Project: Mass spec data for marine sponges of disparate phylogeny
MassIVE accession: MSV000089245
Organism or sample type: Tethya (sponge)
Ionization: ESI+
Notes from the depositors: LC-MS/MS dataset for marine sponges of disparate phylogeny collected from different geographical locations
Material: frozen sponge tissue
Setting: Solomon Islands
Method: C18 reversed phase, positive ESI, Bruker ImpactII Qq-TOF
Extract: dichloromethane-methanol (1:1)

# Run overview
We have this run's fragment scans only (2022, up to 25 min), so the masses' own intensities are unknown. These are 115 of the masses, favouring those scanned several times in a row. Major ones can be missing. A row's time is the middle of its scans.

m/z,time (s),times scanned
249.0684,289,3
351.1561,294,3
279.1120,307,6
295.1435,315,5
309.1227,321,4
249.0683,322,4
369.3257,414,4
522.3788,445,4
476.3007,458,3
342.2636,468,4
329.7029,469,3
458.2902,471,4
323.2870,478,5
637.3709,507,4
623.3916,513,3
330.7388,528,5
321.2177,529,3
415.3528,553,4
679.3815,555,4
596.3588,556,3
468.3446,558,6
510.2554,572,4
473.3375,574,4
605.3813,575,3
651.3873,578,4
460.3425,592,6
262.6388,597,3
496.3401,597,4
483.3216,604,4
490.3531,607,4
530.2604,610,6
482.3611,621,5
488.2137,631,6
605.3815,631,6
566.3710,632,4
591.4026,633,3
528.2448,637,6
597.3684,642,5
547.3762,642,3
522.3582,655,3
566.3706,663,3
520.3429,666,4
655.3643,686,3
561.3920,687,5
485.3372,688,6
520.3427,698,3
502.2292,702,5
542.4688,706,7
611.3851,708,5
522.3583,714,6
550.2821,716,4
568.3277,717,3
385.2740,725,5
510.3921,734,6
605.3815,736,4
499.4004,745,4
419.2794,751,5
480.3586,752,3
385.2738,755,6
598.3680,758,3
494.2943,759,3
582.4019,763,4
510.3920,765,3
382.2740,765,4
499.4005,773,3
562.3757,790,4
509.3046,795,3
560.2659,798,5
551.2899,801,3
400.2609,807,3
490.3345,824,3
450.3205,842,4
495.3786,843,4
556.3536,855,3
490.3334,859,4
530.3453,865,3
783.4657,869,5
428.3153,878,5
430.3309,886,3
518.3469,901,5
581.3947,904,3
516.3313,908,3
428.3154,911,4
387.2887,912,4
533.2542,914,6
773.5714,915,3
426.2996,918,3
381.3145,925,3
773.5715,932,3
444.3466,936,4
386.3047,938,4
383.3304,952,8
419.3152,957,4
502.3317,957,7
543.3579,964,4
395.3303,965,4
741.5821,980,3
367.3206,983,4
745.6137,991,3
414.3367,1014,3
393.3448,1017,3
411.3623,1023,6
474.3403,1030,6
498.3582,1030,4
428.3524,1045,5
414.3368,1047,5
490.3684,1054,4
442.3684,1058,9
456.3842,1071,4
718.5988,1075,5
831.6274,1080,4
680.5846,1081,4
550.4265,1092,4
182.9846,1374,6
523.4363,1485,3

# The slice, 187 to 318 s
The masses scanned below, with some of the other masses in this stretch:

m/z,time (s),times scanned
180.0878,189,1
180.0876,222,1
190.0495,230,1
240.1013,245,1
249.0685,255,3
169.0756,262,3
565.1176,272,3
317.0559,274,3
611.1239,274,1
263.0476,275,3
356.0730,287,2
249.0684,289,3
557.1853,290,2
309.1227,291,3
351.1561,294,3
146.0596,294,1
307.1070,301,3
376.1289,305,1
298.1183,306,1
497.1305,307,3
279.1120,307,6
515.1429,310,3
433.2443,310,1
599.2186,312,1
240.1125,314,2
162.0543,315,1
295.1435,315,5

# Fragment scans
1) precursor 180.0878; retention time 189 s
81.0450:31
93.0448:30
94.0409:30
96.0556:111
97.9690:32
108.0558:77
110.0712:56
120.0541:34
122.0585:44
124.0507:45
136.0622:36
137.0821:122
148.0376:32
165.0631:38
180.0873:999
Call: Likely formula C7H9N5O ([M+H]+, ion C7H10N5O+). Estimated probability 0.99. Likely class: Imidazopyrimidines.
Ranked candidates for C7H9N5O [M+H]+: 3, 7-dimethylisoguanine (1), Cn1cnc2c1c(=N)nc(O)n2C (8%) | 6-amino-3,9-dimethylpurin-2-one, Cn1cnc2c(N)nc(=O)n(C)c21 (4%) | not listed (88%)
Annotated peaks: 81.0450 C4H5N2+ (loss of C3H5N3O) | 93.0448 C5H5N2+ (loss of C2H5N3O) | 96.0556 C4H6N3+ (loss of C3H4N2O) | 108.0558 C5H6N3+ (loss of C2H4N2O) | 110.0712 C5H8N3+ (loss of C2H2N2O) | 124.0507 C5H6N3O+ (loss of C2H4N2) | 136.0622 C5H6N5+ (loss of C2H4O) | 137.0821 C6H9N4+ (loss of HNCO) | 180.0873 precursor

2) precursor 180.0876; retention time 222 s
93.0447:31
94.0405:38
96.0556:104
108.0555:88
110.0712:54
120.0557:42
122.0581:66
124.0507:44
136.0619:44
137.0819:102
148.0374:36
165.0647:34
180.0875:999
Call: Likely formula C7H9N5O ([M+H]+, ion C7H10N5O+). Estimated probability 0.99. Likely class: Imidazopyrimidines.
Ranked candidates for C7H9N5O [M+H]+: 3, 7-dimethylisoguanine (1), Cn1cnc2c1c(=N)nc(O)n2C (8%) | 6-amino-3,9-dimethylpurin-2-one, Cn1cnc2c(N)nc(=O)n(C)c21 (4%) | not listed (88%)
Annotated peaks: 93.0447 C5H5N2+ (loss of C2H5N3O) | 94.0405 C4H4N3+ (loss of C3H6N2O) | 96.0556 C4H6N3+ (loss of C3H4N2O) | 108.0555 C5H6N3+ (loss of C2H4N2O) | 110.0712 C5H8N3+ (loss of C2H2N2O) | 120.0557 C6H6N3+ (loss of CH4N2O) | 124.0507 C5H6N3O+ (loss of C2H4N2) | 136.0619 C5H6N5+ (loss of C2H4O) | 137.0819 C6H9N4+ (loss of HNCO) | 180.0875 precursor

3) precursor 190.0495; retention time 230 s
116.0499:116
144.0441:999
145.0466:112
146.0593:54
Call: Likely formula C10H7NO3 ([M+H]+, ion C10H8NO3+). Estimated probability 0.98.
Ranked candidates for C10H7NO3 [M+H]+: Kynurenic acid, O=C(O)c1cc(=O)c2ccccc2[nH]1 (26%) | 3-Indoleglyoxylic acid, O=C(O)C(=O)c1c[nH]c2ccccc12 (3%) | not listed (71%)
Annotated peaks: 116.0499 C8H6N+ (loss of C2H2O3) | 144.0441 C9H6NO+ (loss of CH2O2) | 146.0593 C9H8NO+ (loss of CO2)

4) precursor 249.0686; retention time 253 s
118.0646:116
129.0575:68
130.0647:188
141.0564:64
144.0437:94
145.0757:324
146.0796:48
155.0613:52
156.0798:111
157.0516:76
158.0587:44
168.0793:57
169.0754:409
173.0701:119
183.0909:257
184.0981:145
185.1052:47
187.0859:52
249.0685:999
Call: Likely formula C12H12N2O2S ([M+H]+, ion C12H13N2O2S+). Estimated probability 0.82.
Ranked candidates for C12H12N2O2S [M+H]+: O=S1(=O)CCNC=C1c1c[nH]c2ccccc12 (in silico) (7%) | O=S1(=O)C=C(c2c[nH]c3ccccc23)NCC1 (in silico) (4%) | not listed (89%)
Annotated peaks: 118.0646 C8H8N+ (loss of C4H5NO2S) | 130.0647 C9H8N+ (loss of C3H5NO2S) | 144.0437 C9H6NO+ (loss of C3H7NOS) | 145.0757 C9H9N2+ (loss of C3H4O2S) | 155.0613 C10H7N2+ (loss of C2H6O2S) | 156.0798 C11H10N+ (loss of CH3NO2S) | 158.0587 C10H8NO+ (loss of C2H5NOS) | 168.0793 C12H10N+ (loss of H3NO2S) | 169.0754 C11H9N2+ (loss of CH4O2S) | 173.0701 C10H9N2O+ (loss of C2H4OS) | 183.0909 C12H11N2+ (loss of H2O2S) | 187.0859 C11H11N2O+ (loss of CH2OS) | 249.0685 precursor

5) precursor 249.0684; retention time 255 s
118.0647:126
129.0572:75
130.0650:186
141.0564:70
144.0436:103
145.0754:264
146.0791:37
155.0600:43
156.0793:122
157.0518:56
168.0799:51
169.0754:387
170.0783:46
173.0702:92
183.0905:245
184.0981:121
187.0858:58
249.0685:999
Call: Likely formula C12H12N2O2S ([M+H]+, ion C12H13N2O2S+). Estimated probability 0.82.
Ranked candidates for C12H12N2O2S [M+H]+: O=S1(=O)CCNC=C1c1c[nH]c2ccccc12 (in silico) (7%) | O=S1(=O)C=C(c2c[nH]c3ccccc23)NCC1 (in silico) (4%) | not listed (89%)
Annotated peaks: 118.0647 C8H8N+ (loss of C4H5NO2S) | 130.0650 C9H8N+ (loss of C3H5NO2S) | 144.0436 C9H6NO+ (loss of C3H7NOS) | 145.0754 C9H9N2+ (loss of C3H4O2S) | 155.0600 C10H7N2+ (loss of C2H6O2S) | 156.0793 C11H10N+ (loss of CH3NO2S) | 168.0799 C12H10N+ (loss of H3NO2S) | 169.0754 C11H9N2+ (loss of CH4O2S) | 173.0702 C10H9N2O+ (loss of C2H4OS) | 183.0905 C12H11N2+ (loss of H2O2S) | 187.0858 C11H11N2O+ (loss of CH2OS) | 249.0685 precursor

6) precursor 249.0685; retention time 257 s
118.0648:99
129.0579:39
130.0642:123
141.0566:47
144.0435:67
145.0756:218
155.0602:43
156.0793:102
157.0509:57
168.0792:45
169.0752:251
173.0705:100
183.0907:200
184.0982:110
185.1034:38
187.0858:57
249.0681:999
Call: Likely formula C12H12N2O2S ([M+H]+, ion C12H13N2O2S+). Estimated probability 0.82.
Ranked candidates for C12H12N2O2S [M+H]+: O=S1(=O)CCNC=C1c1c[nH]c2ccccc12 (in silico) (7%) | O=S1(=O)C=C(c2c[nH]c3ccccc23)NCC1 (in silico) (4%) | not listed (89%)
Annotated peaks: 118.0648 C8H8N+ (loss of C4H5NO2S) | 130.0642 C9H8N+ (loss of C3H5NO2S) | 144.0435 C9H6NO+ (loss of C3H7NOS) | 145.0756 C9H9N2+ (loss of C3H4O2S) | 155.0602 C10H7N2+ (loss of C2H6O2S) | 156.0793 C11H10N+ (loss of CH3NO2S) | 168.0792 C12H10N+ (loss of H3NO2S) | 169.0752 C11H9N2+ (loss of CH4O2S) | 173.0705 C10H9N2O+ (loss of C2H4OS) | 183.0907 C12H11N2+ (loss of H2O2S) | 187.0858 C11H11N2O+ (loss of CH2OS) | 249.0681 precursor

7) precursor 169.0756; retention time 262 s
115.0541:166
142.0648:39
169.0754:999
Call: [M+H]+ of C11H8N2; best candidate, uncertain: Norharman, c1ccc2c(c1)[nH]c1cnccc12. Estimated probability 0.54. Likely class: Indoles and derivatives.
Ranked candidates for C11H8N2 [M+H]+: Norharman, c1ccc2c(c1)[nH]c1cnccc12 (54%) | 5-Carboline, c1ccc2c(c1)[nH]c1ccncc12 (4%) | not listed (42%)
Annotated peaks: 115.0541 C9H7+ (loss of C2H2N2) | 142.0648 C10H8N+ (loss of HCN) | 169.0754 precursor

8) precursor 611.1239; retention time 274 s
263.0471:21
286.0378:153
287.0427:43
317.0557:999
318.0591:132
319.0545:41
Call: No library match. Candidate ion formulas, none certain: C20H28N4O16P+ 0.12.

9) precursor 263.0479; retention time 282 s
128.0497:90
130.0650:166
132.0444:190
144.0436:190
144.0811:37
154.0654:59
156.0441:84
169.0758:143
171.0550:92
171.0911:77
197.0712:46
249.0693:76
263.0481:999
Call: Likely formula C12H10N2O3S ([M+H]+, ion C12H11N2O3S+). Estimated probability 0.85.
Annotated peaks: 128.0497 C9H6N+ (loss of C3H5NO3S) | 130.0650 C9H8N+ (loss of C3H3NO3S) | 132.0444 C8H6NO+ (loss of C4H5NO2S) | 144.0436 C9H6NO+ (loss of C3H5NO2S) | 144.0811 C10H10N+ (loss of C2HNO3S) | 154.0654 C11H8N+ (loss of CH3NO3S) | 156.0441 C10H6NO+ (loss of C2H5NO2S) | 169.0758 C11H9N2+ (loss of CH2O3S) | 171.0550 C10H7N2O+ (loss of C2H4O2S) | 171.0911 C11H11N2+ (loss of CO3S) | 197.0712 C12H9N2O+ (loss of H2O2S) | 263.0481 precursor

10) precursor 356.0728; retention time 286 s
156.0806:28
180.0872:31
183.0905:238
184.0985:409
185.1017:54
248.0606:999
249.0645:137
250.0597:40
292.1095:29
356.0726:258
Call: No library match. Candidate ion formulas, none certain: C14H18N3O4S2+ 0.53. Top candidate: [M+H]+ of C14H17N3O4S2.

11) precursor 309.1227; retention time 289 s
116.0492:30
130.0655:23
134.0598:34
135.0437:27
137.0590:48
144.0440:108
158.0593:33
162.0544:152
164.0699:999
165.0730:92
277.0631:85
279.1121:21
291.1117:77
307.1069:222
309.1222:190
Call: Likely formula C18H16N2O3 ([M+H]+, ion C18H17N2O3+). Estimated probability 0.95.
Annotated peaks: 137.0590 C8H9O2+ (loss of C10H8N2O) | 144.0440 C9H6NO+ (loss of C9H11NO2) | 162.0544 C9H8NO2+ (loss of C9H9NO) | 164.0699 C9H10NO2+ (loss of C9H7NO) | 291.1117 C18H15N2O2+ (loss of H2O) | 309.1222 precursor

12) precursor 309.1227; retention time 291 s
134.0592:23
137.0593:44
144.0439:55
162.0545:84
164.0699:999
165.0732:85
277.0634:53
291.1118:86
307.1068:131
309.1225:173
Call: Likely formula C18H16N2O3 ([M+H]+, ion C18H17N2O3+). Estimated probability 0.96.
Annotated peaks: 137.0593 C8H9O2+ (loss of C10H8N2O) | 144.0439 C9H6NO+ (loss of C9H11NO2) | 162.0545 C9H8NO2+ (loss of C9H9NO) | 164.0699 C9H10NO2+ (loss of C9H7NO) | 291.1118 C18H15N2O2+ (loss of H2O) | 309.1225 precursor

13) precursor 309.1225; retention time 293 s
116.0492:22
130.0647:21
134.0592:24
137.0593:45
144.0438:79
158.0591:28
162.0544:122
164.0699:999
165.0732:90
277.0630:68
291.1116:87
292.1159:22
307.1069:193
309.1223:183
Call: Likely formula C18H16N2O3 ([M+H]+, ion C18H17N2O3+). Estimated probability 0.95.
Annotated peaks: 137.0593 C8H9O2+ (loss of C10H8N2O) | 144.0438 C9H6NO+ (loss of C9H11NO2) | 162.0544 C9H8NO2+ (loss of C9H9NO) | 164.0699 C9H10NO2+ (loss of C9H7NO) | 291.1116 C18H15N2O2+ (loss of H2O) | 309.1223 precursor

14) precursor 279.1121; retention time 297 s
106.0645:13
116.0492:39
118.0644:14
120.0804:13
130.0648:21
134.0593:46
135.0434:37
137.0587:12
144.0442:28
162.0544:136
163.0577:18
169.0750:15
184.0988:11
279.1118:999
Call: Likely formula C17H14N2O2 ([M+H]+, ion C17H15N2O2+). Estimated probability 0.94.
Annotated peaks: 106.0645 C7H8N+ (loss of C10H7NO2) | 116.0492 C8H6N+ (loss of C9H9NO2) | 118.0644 C8H8N+ (loss of C9H7NO2) | 120.0804 C8H10N+ (loss of C9H5NO2) | 130.0648 C9H8N+ (loss of C8H7NO2) | 134.0593 C8H8NO+ (loss of C9H7NO) | 135.0434 C8H7O2+ (loss of C9H8N2) | 137.0587 C8H9O2+ (loss of C9H6N2) | 144.0442 C9H6NO+ (loss of C8H9NO) | 162.0544 C9H8NO2+ (loss of C8H7N) | 169.0750 C11H9N2+ (loss of C6H6O2) | 279.1118 precursor

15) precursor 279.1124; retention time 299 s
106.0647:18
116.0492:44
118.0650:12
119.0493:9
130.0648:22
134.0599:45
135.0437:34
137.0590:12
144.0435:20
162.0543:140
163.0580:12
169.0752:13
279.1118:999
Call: Likely formula C17H14N2O2 ([M+H]+, ion C17H15N2O2+). Estimated probability 0.94.
Annotated peaks: 106.0647 C7H8N+ (loss of C10H7NO2) | 116.0492 C8H6N+ (loss of C9H9NO2) | 118.0650 C8H8N+ (loss of C9H7NO2) | 119.0493 C8H7O+ (loss of C9H8N2O) | 130.0648 C9H8N+ (loss of C8H7NO2) | 134.0599 C8H8NO+ (loss of C9H7NO) | 135.0437 C8H7O2+ (loss of C9H8N2) | 137.0590 C8H9O2+ (loss of C9H6N2) | 144.0435 C9H6NO+ (loss of C8H9NO) | 162.0543 C9H8NO2+ (loss of C8H7N) | 169.0752 C11H9N2+ (loss of C6H6O2) | 279.1118 precursor

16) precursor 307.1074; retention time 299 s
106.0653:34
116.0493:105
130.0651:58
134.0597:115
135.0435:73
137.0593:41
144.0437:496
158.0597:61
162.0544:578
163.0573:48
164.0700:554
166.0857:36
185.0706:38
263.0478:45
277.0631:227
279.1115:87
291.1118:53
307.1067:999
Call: Composition C18H15N2O3+; not identified further. Estimated probability 0.96.
Annotated peaks: 106.0653 C7H8N+ | 116.0493 C8H6N+ (loss of C10H9NO3) | 130.0651 C9H8N+ (loss of C9H7NO3) | 134.0597 C8H8NO+ (loss of C10H7NO2) | 135.0435 C8H7O2+ (loss of C10H8N2O) | 137.0593 C8H9O2+ (loss of C10H6N2O) | 144.0437 C9H6NO+ (loss of C9H9NO2) | 158.0597 C10H8NO+ (loss of C8H7NO2) | 162.0544 C9H8NO2+ (loss of C9H7NO) | 164.0700 C9H10NO2+ (loss of C9H5NO) | 185.0706 C11H9N2O+ (loss of C7H6O2) | 279.1115 C17H15N2O2+ (loss of CO) | 307.1067 precursor

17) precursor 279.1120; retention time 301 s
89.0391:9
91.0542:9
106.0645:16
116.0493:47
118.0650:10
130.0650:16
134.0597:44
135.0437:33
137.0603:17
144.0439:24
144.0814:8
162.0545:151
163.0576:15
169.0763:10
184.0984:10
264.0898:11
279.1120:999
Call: Likely formula C17H14N2O2 ([M+H]+, ion C17H15N2O2+). Estimated probability 0.94.
Annotated peaks: 89.0391 C7H5+ (loss of C10H10N2O2) | 91.0542 C7H7+ (loss of C10H8N2O2) | 106.0645 C7H8N+ (loss of C10H7NO2) | 116.0493 C8H6N+ (loss of C9H9NO2) | 118.0650 C8H8N+ (loss of C9H7NO2) | 130.0650 C9H8N+ (loss of C8H7NO2) | 134.0597 C8H8NO+ (loss of C9H7NO) | 135.0437 C8H7O2+ (loss of C9H8N2) | 137.0603 C8H9O2+ (loss of C9H6N2) | 144.0439 C9H6NO+ (loss of C8H9NO) | 144.0814 C10H10N+ (loss of C7H5NO2) | 162.0545 C9H8NO2+ (loss of C8H7N) | 169.0763 C11H9N2+ (loss of C6H6O2) | 279.1120 precursor

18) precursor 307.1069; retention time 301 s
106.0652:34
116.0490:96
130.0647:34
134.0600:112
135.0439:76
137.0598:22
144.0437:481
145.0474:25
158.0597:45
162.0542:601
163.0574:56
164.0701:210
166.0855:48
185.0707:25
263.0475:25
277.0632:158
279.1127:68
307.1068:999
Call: Composition C18H15N2O3+; not identified further. Estimated probability 0.96.
Annotated peaks: 106.0652 C7H8N+ | 116.0490 C8H6N+ (loss of C10H9NO3) | 130.0647 C9H8N+ (loss of C9H7NO3) | 134.0600 C8H8NO+ (loss of C10H7NO2) | 135.0439 C8H7O2+ (loss of C10H8N2O) | 144.0437 C9H6NO+ (loss of C9H9NO2) | 158.0597 C10H8NO+ (loss of C8H7NO2) | 162.0542 C9H8NO2+ (loss of C9H7NO) | 164.0701 C9H10NO2+ (loss of C9H5NO) | 185.0707 C11H9N2O+ (loss of C7H6O2) | 279.1127 C17H15N2O2+ (loss of CO) | 307.1068 precursor

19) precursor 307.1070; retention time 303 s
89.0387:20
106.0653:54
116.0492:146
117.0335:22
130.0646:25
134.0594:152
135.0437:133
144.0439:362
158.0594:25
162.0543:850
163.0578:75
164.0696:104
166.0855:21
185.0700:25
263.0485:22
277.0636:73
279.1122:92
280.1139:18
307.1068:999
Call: Composition C18H15N2O3+; not identified further. Estimated probability 0.96.
Annotated peaks: 106.0653 C7H8N+ | 116.0492 C8H6N+ (loss of C10H9NO3) | 134.0594 C8H8NO+ (loss of C10H7NO2) | 135.0437 C8H7O2+ (loss of C10H8N2O) | 144.0439 C9H6NO+ (loss of C9H9NO2) | 162.0543 C9H8NO2+ (loss of C9H7NO) | 164.0696 C9H10NO2+ (loss of C9H5NO) | 279.1122 C17H15N2O2+ (loss of CO) | 307.1068 precursor

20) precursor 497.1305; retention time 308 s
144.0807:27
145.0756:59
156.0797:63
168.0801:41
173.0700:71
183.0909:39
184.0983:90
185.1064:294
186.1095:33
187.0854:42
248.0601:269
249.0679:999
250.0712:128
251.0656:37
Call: Likely formula C12H12N2O2S ([2M+H]+, ion C24H25N4O4S2+). Another ion of the same compound would help confirm this. Estimated probability 0.74.
Annotated peaks: 145.0756 C9H9N2+ | 156.0797 C11H10N+ | 173.0700 C10H9N2O+ | 185.1064 C12H13N2+ | 187.0854 C11H11N2O+

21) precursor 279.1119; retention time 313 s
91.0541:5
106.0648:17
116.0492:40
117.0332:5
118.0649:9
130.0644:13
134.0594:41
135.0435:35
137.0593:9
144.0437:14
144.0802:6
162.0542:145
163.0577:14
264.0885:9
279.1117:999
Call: Likely formula C17H14N2O2 ([M+H]+, ion C17H15N2O2+). Estimated probability 0.94.
Annotated peaks: 106.0648 C7H8N+ (loss of C10H7NO2) | 116.0492 C8H6N+ (loss of C9H9NO2) | 118.0649 C8H8N+ (loss of C9H7NO2) | 130.0644 C9H8N+ (loss of C8H7NO2) | 134.0594 C8H8NO+ (loss of C9H7NO) | 135.0435 C8H7O2+ (loss of C9H8N2) | 137.0593 C8H9O2+ (loss of C9H6N2) | 144.0437 C9H6NO+ (loss of C8H9NO) | 162.0542 C9H8NO2+ (loss of C8H7N) | 279.1117 precursor

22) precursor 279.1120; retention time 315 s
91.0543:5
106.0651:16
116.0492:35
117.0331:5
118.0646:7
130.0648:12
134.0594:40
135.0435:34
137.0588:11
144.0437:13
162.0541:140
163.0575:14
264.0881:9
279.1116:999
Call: Likely formula C17H14N2O2 ([M+H]+, ion C17H15N2O2+). Estimated probability 0.94.
Annotated peaks: 106.0651 C7H8N+ (loss of C10H7NO2) | 116.0492 C8H6N+ (loss of C9H9NO2) | 118.0646 C8H8N+ (loss of C9H7NO2) | 130.0648 C9H8N+ (loss of C8H7NO2) | 134.0594 C8H8NO+ (loss of C9H7NO) | 135.0435 C8H7O2+ (loss of C9H8N2) | 137.0588 C8H9O2+ (loss of C9H6N2) | 144.0437 C9H6NO+ (loss of C8H9NO) | 162.0541 C9H8NO2+ (loss of C8H7N) | 279.1116 precursor

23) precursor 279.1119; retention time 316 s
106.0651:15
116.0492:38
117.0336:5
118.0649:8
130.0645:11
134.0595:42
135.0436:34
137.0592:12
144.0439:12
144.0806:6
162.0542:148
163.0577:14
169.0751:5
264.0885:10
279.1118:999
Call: Likely formula C17H14N2O2 ([M+H]+, ion C17H15N2O2+). Estimated probability 0.94.
Annotated peaks: 106.0651 C7H8N+ (loss of C10H7NO2) | 116.0492 C8H6N+ (loss of C9H9NO2) | 118.0649 C8H8N+ (loss of C9H7NO2) | 130.0645 C9H8N+ (loss of C8H7NO2) | 134.0595 C8H8NO+ (loss of C9H7NO) | 135.0436 C8H7O2+ (loss of C9H8N2) | 137.0592 C8H9O2+ (loss of C9H6N2) | 144.0439 C9H6NO+ (loss of C8H9NO) | 144.0806 C10H10N+ (loss of C7H5NO2) | 162.0542 C9H8NO2+ (loss of C8H7N) | 279.1118 precursor

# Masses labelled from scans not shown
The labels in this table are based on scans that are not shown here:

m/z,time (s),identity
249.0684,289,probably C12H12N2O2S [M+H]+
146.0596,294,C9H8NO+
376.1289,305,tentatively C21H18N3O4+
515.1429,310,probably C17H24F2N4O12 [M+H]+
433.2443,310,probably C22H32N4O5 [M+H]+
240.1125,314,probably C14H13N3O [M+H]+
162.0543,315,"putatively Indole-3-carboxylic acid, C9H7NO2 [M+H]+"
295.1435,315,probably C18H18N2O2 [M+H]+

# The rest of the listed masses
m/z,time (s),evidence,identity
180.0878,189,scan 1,probably C7H9N5O [M+H]+
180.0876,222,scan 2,probably C7H9N5O [M+H]+
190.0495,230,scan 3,probably C10H7NO3 [M+H]+
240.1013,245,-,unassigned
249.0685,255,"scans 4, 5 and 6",probably C12H12N2O2S [M+H]+
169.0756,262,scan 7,"tentatively Norharman, C11H8N2 [M+H]+"
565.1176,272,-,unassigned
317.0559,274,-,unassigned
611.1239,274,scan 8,unassigned
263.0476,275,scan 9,probably C12H10N2O3S [M+H]+
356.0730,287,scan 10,unassigned
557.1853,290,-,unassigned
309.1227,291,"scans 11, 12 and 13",probably C18H16N2O3 [M+H]+
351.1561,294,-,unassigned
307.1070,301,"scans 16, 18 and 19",C18H15N2O3+
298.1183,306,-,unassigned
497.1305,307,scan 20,probably C12H12N2O2S [2M+H]+
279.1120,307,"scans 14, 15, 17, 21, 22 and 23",probably C17H14N2O2 [M+H]+
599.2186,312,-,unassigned